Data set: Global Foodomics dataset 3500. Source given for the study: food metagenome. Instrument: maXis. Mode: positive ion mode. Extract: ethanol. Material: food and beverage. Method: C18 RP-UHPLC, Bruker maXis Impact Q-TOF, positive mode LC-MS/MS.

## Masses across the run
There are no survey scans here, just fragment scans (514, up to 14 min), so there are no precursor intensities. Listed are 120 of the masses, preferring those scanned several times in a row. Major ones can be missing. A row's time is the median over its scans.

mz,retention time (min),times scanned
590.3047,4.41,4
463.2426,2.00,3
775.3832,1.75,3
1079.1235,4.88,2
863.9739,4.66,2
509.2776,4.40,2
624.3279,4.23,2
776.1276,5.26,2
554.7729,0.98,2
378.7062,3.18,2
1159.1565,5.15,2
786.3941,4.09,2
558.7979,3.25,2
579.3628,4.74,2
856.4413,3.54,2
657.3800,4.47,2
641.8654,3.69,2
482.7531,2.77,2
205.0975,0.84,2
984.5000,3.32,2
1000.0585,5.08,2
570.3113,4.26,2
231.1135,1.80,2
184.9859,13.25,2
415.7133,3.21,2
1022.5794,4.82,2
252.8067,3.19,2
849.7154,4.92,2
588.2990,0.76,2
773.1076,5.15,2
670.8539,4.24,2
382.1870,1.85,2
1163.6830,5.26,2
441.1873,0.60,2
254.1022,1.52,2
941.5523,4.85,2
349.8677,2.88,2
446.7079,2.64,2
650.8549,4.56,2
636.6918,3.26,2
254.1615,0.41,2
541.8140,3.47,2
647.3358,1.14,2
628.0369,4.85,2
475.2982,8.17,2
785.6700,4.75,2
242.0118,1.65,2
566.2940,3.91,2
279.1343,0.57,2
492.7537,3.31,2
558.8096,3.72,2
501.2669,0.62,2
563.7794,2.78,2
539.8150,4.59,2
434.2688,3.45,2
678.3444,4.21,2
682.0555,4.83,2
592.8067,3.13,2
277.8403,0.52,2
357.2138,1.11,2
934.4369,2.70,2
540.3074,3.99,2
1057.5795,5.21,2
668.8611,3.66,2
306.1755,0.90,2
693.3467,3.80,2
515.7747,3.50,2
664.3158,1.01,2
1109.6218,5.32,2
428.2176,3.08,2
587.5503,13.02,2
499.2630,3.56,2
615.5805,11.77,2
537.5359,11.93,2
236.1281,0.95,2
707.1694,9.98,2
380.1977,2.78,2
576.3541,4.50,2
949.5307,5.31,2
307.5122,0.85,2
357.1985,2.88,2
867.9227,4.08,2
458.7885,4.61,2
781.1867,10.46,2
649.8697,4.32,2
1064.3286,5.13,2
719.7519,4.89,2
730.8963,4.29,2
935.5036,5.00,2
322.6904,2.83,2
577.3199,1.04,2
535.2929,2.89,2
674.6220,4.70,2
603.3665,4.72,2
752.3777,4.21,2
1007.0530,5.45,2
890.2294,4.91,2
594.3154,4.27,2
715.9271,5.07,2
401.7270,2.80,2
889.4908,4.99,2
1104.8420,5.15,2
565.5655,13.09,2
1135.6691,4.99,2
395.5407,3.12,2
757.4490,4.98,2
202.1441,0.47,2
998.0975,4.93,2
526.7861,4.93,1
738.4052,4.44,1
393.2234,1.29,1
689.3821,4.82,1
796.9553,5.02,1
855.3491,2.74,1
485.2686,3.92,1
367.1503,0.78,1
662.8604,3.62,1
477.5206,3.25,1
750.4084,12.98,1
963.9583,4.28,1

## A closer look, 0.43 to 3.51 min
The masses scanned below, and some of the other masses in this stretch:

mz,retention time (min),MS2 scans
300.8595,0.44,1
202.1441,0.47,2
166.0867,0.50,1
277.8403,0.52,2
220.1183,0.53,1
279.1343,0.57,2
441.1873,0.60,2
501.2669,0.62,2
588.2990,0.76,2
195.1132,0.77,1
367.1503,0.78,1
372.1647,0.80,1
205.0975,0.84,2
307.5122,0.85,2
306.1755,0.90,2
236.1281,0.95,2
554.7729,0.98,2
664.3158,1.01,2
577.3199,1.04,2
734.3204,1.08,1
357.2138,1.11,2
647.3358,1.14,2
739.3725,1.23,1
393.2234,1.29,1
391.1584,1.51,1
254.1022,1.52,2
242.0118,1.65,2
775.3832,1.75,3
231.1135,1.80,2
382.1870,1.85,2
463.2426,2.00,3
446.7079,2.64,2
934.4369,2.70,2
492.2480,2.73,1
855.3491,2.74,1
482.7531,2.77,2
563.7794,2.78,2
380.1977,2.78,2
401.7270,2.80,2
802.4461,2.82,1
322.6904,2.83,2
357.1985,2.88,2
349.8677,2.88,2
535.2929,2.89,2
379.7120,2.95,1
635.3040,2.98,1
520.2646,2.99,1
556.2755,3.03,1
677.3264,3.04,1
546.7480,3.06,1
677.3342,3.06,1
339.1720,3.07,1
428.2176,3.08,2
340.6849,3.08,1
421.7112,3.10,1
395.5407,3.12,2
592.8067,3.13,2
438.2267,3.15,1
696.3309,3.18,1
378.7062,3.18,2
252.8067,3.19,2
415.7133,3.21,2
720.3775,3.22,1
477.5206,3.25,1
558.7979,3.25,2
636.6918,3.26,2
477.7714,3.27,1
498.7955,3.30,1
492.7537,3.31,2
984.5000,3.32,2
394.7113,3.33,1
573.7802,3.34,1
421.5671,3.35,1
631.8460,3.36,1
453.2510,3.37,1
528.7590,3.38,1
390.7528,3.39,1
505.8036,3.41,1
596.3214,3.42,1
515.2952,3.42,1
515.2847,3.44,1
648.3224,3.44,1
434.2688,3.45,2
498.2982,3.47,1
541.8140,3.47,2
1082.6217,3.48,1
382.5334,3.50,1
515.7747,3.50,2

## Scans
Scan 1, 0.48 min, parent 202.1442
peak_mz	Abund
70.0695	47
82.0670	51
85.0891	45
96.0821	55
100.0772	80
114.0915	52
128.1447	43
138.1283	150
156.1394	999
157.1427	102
Level 3: related to the [M+H]+ ion of a known compound, CC(C)CC(NCCCCCC(=O)O)C(=O)O, with -C2H4O (-44.0262 Da). That gives C10H19NO3 ([M+H]+). Treat the relationship as a lead only.
Assigned peaks: 156.1394 C9H18NO+ | 138.1283 C9H16N+ | 114.0915 C6H12NO+ | 96.0821 C6H10N+

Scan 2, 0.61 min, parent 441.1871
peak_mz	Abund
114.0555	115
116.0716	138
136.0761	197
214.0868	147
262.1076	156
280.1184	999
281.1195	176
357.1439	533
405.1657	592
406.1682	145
Likely formula C20H28N2O9 ([M+H]+, ion C20H29N2O9+). Likely class: Carboxylic acids and derivatives.
Assigned peaks: 405.1657 C20H25N2O7+ | 357.1439 C16H23NO8+• | 280.1184 C14H18NO5+ | 262.1076 C14H16NO4+ | 214.0868 C13H12NO2+ | 136.0761 C8H10NO+ | 116.0716 C5H10NO2+ | 114.0555 C5H8NO2+
Structure candidates for C20H28N2O9 [M+H]+, most likely first: O=C(CNC(Cc1ccc(O)cc1)C(=O)N1CCCC1C(=O)O)C(O)C(O)C(O)CO (in silico), p=0.07 | O=C(O)C1CCCN1C(=O)C(Cc1ccc(O)cc1)NCC1(O)OC(CO)C(O)C1O (in silico), p=0.06 | other, p=0.87

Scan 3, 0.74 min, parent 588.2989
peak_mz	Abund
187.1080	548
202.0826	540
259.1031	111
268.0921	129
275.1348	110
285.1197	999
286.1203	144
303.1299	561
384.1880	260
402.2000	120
Likely formula C24H41N7O10 ([M+H]+, ion C24H42N7O10+). Likely class: Carboxylic acids and derivatives.
Assigned peaks: 402.2000 C16H28N5O7+ | 259.1031 C8H19O9+ | 202.0826 C7H12N3O4+ | 187.1080 C8H15N2O3+

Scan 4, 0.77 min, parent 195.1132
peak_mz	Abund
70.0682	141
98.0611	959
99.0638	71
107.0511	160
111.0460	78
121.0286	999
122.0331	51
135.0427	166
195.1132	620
Ion formula C10H15N2O2+; adduct and structure open.
Assigned peaks: 195.1132 precursor | 121.0286 C7H5O2+ | 98.0611 C5H8NO+

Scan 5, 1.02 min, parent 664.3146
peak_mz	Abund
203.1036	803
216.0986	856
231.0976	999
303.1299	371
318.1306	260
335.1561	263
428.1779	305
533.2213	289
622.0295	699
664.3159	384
Likely formula C26H45N7O13 ([M+H]+, ion C26H46N7O13+). Likely class: Carboxylic acids and derivatives.
Assigned peaks: 664.3159 precursor | 533.2213 C20H33N6O11+ | 231.0976 C9H15N2O5+ | 216.0986 C8H14N3O4+ | 203.1036 C8H15N2O4+
Structure candidates for C26H45N7O13 [M+H]+, most likely first: CC(C)CC(NC(=O)C(CO)NC(=O)C(CCC(N)=O)NC(=O)C(CO)NC(=O)C(CCC(=O)O)NC(=O)C(N)C(C)O)C(=O)O (in silico), p=0.13 | other, p=0.87

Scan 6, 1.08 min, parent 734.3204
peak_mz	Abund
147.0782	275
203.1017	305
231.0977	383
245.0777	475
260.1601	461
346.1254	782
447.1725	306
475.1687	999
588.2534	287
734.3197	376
Likely formula C29H47N7O15 ([M+H]+, ion C29H48N7O15+).
Assigned peaks: 734.3197 precursor | 245.0777 C9H13N2O6+ | 231.0977 C9H15N2O5+

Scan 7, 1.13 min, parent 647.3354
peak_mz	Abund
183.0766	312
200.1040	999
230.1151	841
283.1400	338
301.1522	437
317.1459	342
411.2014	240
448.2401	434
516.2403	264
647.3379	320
Likely formula C26H46N8O11 ([M+H]+, ion C26H47N8O11+). Likely class: Carboxylic acids and derivatives.
Assigned peaks: 647.3379 precursor | 200.1040 C8H14N3O3+ | 183.0766 C8H11N2O3+
Structure candidates for C26H46N8O11 [M+H]+, most likely first: CC(C)CC(NC(=O)C(CO)NC(=O)C(CCC(N)=O)NC(=O)C(NC(=O)C(CCC(N)=O)NC(=O)C(C)N)C(C)O)C(=O)O (in silico), p=0.19 | other, p=0.81

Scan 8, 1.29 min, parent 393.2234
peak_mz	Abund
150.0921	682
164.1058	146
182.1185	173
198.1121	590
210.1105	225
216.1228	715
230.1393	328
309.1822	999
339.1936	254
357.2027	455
Likely formula C17H32N2O8 ([M+H]+, ion C17H33N2O8+). Likely class: Carboxylic acids and derivatives.
Assigned peaks: 357.2027 C17H29N2O6+ | 339.1936 C17H27N2O5+ | 309.1822 C16H25N2O4+ | 230.1393 C11H20NO4+ | 216.1228 C10H18NO4+ | 182.1185 C10H16NO2+ | 150.0921 C9H12NO+

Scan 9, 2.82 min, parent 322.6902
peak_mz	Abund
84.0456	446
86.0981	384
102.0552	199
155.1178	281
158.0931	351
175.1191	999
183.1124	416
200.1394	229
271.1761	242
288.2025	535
Fragments with one fitting formula: 102.0552 C4H8NO2+, 84.0456 C4H6NO+. Possible markers: 84.0456 (glutamate or glutamine fragment).

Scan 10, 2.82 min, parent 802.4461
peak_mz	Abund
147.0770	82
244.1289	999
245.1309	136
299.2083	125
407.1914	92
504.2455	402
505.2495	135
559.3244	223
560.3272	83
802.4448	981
Tentatively CC(NC(=O)C(N)CCCCN)C(=O)NC(C(=O)N1CCCC1C(=O)NC(Cc1ccc(O)cc1)C(=O)N1CCCC1C(=O)NC(CCC(N)=O)C(=O)O)C(C)C or a related isomer (C38H59N9O10, [M+H]+). Likely class: Carboxylic acids and derivatives.
Assigned peaks: 802.4448 precursor | 299.2083 C14H27N4O3+ | 147.0770 C5H11N2O3+

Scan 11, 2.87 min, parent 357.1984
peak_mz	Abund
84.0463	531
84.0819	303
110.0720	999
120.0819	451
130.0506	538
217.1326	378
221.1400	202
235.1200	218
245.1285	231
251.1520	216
Fragments with one fitting formula: 130.0506 C5H8NO3+, 120.0819 C8H10N+, 84.0819 C5H10N+. Possible markers: 120.0819 (phenylalanine immonium), 84.0819 (lysine or pipecolate immonium).

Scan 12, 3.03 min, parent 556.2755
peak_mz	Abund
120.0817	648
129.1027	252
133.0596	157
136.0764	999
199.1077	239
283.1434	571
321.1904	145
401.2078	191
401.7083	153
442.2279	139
Likely formula C28H37N5O7 ([M+H]+, ion C28H38N5O7+).
Assigned peaks: 442.2279 C26H28N5O2+ | 401.2078 C22H29N2O5+ | 199.1077 C9H15N2O3+ | 136.0764 C8H10NO+ | 129.1027 C6H13N2O+ | 120.0817 C8H10N+

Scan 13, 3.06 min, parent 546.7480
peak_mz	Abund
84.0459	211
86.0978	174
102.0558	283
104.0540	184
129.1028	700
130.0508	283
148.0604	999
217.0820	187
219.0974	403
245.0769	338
Fragments with one fitting formula: 130.0508 C5H8NO3+, 102.0558 C4H8NO2+, 86.0978 C5H12N+. Possible markers: 86.0978 (leucine or isoleucine immonium).

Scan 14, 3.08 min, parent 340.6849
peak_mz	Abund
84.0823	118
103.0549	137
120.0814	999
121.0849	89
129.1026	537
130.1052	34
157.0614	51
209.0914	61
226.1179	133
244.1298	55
Fragments with one fitting formula: 120.0814 C8H10N+, 103.0549 C8H7+. Possible markers: 120.0814 (phenylalanine immonium).

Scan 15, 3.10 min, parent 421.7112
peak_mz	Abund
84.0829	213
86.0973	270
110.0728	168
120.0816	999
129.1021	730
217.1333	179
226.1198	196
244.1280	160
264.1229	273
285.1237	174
Fragments with one fitting formula: 120.0816 C8H10N+, 86.0973 C5H12N+. Possible markers: 120.0816 (phenylalanine immonium), 86.0973 (leucine or isoleucine immonium).

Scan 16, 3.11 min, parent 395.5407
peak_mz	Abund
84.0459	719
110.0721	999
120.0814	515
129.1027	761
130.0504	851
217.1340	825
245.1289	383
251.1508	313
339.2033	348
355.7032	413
Fragments with one fitting formula: 130.0504 C5H8NO3+, 120.0814 C8H10N+. Possible markers: 120.0814 (phenylalanine immonium).

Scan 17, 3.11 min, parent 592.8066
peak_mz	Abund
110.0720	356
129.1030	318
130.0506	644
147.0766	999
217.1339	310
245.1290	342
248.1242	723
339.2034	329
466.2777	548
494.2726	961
Fragments with one fitting formula: 147.0766 C5H11N2O3+, 130.0506 C5H8NO3+.

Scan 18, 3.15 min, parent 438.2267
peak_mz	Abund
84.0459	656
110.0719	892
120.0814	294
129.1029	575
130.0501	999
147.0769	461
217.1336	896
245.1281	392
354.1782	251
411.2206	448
Fragments with one fitting formula: 147.0769 C5H11N2O3+, 130.0501 C5H8NO3+, 120.0814 C8H10N+. Possible markers: 120.0814 (phenylalanine immonium).

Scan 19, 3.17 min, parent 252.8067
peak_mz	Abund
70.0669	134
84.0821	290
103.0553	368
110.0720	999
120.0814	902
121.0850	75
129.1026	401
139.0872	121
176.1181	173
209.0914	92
Unassigned.

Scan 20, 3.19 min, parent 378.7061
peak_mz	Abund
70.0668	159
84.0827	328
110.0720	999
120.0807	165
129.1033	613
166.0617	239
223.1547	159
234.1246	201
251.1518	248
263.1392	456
Fragments with one fitting formula: 129.1033 C6H13N2O+, 120.0807 C8H10N+. Possible markers: 120.0807 (phenylalanine immonium).

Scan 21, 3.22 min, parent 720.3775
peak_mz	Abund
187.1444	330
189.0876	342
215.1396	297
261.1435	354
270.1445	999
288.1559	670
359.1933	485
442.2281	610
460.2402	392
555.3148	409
Likely formula C30H53N7O13 ([M+H]+, ion C30H54N7O13+).
Assigned peaks: 288.1559 C12H22N3O5+ | 215.1396 C10H19N2O3+ | 189.0876 C7H13N2O4+ | 187.1444 C9H19N2O2+

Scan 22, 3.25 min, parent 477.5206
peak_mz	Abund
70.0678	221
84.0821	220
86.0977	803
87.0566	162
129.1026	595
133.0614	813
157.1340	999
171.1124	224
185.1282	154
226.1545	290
Fragments with one fitting formula: 87.0566 C3H7N2O+, 86.0977 C5H12N+, 84.0821 C5H10N+. Possible markers: 86.0977 (leucine or isoleucine immonium), 84.0821 (lysine or pipecolate immonium).

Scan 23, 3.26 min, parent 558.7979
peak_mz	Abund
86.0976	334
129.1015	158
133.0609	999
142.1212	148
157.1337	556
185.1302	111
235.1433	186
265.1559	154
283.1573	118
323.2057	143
Fragments with one fitting formula: 86.0976 C5H12N+. Possible markers: 86.0976 (leucine or isoleucine immonium).

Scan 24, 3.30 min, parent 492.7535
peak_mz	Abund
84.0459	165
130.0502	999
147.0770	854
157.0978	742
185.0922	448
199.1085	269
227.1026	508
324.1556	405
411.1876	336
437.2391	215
Fragments with one fitting formula: 147.0770 C5H11N2O3+, 130.0502 C5H8NO3+.

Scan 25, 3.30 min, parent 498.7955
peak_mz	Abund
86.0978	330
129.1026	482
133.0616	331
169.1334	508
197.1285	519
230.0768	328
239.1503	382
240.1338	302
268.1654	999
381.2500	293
Unknown.

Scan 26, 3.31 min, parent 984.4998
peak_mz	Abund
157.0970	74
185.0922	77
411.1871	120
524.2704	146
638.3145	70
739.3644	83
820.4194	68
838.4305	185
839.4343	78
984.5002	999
Unknown.

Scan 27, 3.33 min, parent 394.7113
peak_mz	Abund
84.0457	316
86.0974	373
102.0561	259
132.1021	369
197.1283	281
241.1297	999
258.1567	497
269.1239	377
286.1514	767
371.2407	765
Fragments with one fitting formula: 102.0561 C4H8NO2+, 86.0974 C5H12N+, 84.0457 C4H6NO+. Possible markers: 86.0974 (leucine or isoleucine immonium), 84.0457 (glutamate or glutamine fragment).

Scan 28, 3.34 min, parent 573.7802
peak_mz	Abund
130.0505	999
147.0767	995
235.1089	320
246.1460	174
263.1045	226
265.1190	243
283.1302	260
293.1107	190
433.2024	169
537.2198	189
Fragments with one fitting formula: 147.0767 C5H11N2O3+, 130.0505 C5H8NO3+.

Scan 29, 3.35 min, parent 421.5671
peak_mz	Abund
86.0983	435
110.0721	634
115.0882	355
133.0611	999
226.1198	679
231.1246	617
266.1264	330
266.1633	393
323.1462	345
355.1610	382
No annotation.

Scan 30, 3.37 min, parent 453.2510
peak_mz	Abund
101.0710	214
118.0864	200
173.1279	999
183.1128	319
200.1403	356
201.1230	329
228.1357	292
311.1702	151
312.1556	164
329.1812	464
Fragments with one fitting formula: 118.0864 C5H12NO2+, 101.0710 C4H9N2O+.

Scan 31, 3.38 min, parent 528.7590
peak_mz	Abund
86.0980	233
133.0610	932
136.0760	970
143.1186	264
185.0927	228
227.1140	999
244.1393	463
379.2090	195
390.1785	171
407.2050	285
Unassigned.

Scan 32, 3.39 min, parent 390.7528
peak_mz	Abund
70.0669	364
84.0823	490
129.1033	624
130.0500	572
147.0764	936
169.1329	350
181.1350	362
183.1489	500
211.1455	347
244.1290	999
Fragments with one fitting formula: 147.0764 C5H11N2O3+, 130.0500 C5H8NO3+, 129.1033 C6H13N2O+.

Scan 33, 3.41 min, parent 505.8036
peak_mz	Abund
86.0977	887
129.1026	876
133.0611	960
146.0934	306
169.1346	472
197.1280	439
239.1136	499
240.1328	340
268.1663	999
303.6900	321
Fragments with one fitting formula: 86.0977 C5H12N+. Possible markers: 86.0977 (leucine or isoleucine immonium).

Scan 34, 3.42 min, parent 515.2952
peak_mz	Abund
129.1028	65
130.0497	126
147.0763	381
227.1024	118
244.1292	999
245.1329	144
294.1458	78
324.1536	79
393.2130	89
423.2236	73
Fragments with one fitting formula: 147.0763 C5H11N2O3+, 130.0497 C5H8NO3+.

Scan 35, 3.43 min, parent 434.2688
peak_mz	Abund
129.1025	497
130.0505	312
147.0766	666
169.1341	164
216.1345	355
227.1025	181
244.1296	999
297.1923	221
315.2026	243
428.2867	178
Fragments with one fitting formula: 147.0766 C5H11N2O3+, 130.0505 C5H8NO3+.

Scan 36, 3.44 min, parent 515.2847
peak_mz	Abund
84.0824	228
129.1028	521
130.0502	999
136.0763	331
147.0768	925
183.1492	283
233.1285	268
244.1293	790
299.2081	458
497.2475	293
Ion formula probably C25H40N4NaO6+. Another ion of the same compound would help confirm this.
Assigned peaks: 183.1492 C10H19N2O+ | 147.0768 C5H11N2O3+ | 136.0763 C8H10NO+ | 130.0502 C5H8NO3+ | 129.1028 C6H13N2O+

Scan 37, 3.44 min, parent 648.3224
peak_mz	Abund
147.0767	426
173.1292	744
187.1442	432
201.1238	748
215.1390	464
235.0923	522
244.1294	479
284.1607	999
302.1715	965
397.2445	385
Fragments with one fitting formula: 147.0767 C5H11N2O3+.

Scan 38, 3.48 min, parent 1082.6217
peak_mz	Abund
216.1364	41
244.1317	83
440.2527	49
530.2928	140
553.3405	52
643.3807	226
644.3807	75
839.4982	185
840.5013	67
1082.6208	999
Tentatively CC(C)CC(NC(=O)C(NC(=O)C(CCCCN)NC(=O)C(CO)NC(=O)C(CCC(N)=O)NC(=O)C(N)CO)C(C)C)C(=O)N1CCCC1C(=O)NC(C(=O)N1CCCC1C(=O)NC(CCC(N)=O)C(=O)O)C(C)C or a related isomer (C48H83N13O15, [M+H]+).
Structure candidates for C48H83N13O15 [M+H]+, most likely first: CC(C)CC(NC(=O)C(NC(=O)C(CCCCN)NC(=O)C(CO)NC(=O)C(CCC(N)=O)NC(=O)C(N)CO)C(C)C)C(=O)N1CCCC1C(=O)NC(C(=O)N1CCCC1C(=O)NC(CCC(N)=O)C(=O)O)C(C)C, p=0.16 | other, p=0.84

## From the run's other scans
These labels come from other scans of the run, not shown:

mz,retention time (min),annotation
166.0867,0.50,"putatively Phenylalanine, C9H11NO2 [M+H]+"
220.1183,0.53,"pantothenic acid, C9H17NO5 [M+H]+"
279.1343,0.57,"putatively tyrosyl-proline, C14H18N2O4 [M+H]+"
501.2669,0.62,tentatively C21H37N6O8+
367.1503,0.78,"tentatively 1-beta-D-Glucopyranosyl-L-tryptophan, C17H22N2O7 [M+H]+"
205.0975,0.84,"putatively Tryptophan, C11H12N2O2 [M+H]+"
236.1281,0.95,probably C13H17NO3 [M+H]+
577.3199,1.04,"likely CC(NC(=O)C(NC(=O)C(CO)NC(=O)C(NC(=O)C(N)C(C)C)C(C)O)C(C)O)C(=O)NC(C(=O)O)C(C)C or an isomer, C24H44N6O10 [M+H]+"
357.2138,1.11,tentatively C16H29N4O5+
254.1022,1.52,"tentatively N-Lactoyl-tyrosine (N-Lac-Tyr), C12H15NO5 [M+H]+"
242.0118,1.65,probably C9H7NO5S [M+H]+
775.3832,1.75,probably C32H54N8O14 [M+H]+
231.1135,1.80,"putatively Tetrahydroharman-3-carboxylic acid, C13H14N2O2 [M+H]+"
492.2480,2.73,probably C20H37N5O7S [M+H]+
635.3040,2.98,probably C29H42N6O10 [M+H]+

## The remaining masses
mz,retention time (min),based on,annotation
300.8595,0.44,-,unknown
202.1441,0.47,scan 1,probably C10H19NO3 [M+H]+
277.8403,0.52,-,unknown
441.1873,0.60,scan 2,probably C20H28N2O9 [M+H]+
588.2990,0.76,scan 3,probably C24H41N7O10 [M+H]+
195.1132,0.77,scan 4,C10H15N2O2+
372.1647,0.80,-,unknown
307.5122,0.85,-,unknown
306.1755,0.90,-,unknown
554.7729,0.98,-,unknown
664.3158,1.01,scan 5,probably C26H45N7O13 [M+H]+
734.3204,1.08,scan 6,probably C29H47N7O15 [M+H]+
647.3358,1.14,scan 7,probably C26H46N8O11 [M+H]+
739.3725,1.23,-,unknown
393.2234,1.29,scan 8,probably C17H32N2O8 [M+H]+
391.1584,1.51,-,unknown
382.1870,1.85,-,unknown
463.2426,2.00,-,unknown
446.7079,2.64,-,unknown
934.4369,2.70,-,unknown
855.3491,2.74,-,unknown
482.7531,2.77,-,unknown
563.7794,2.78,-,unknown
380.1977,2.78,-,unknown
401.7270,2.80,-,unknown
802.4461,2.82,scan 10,"tentatively CC(NC(=O)C(N)CCCCN)C(=O)NC(C(=O)N1CCCC1C(=O)NC(Cc1ccc(O)cc1)C(=O)N1CCCC1C(=O)NC(CCC(N)=O)C(=O)O)C(C)C or an isomer, C38H59N9O10 [M+H]+"
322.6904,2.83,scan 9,unknown
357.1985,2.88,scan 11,unknown
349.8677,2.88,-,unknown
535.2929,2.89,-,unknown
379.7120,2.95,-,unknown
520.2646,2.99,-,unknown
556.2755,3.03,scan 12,probably C28H37N5O7 [M+H]+
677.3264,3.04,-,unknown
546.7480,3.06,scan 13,unknown
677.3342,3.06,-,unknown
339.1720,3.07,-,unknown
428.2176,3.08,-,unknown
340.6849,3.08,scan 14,unknown
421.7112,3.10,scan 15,unknown
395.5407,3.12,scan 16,unknown
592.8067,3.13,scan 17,unknown
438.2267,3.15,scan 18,unknown
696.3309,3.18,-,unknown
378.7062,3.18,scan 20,unknown
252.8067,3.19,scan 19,unknown
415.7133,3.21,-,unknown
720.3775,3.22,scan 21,probably C30H53N7O13 [M+H]+
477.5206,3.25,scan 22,unknown
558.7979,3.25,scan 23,unknown
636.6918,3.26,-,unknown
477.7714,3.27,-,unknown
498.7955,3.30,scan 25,unknown
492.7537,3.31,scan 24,unknown
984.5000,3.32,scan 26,unknown
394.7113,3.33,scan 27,unknown
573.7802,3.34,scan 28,unknown
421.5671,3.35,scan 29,unknown
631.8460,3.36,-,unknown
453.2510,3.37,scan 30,unknown
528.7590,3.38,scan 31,unknown
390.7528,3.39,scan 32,unknown
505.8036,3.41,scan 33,unknown
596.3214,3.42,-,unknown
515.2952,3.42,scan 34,unknown
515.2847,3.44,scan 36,tentatively C25H40N4NaO6+
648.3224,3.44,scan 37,unknown
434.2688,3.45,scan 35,unknown
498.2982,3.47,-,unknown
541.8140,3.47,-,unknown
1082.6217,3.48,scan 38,"tentatively CC(C)CC(NC(=O)C(NC(=O)C(CCCCN)NC(=O)C(CO)NC(=O)C(CCC(N)=O)NC(=O)C(N)CO)C(C)C)C(=O)N1CCCC1C(=O)NC(C(=O)N1CCCC1C(=O)NC(CCC(N)=O)C(=O)O)C(C)C or an isomer, C48H83N13O15 [M+H]+"
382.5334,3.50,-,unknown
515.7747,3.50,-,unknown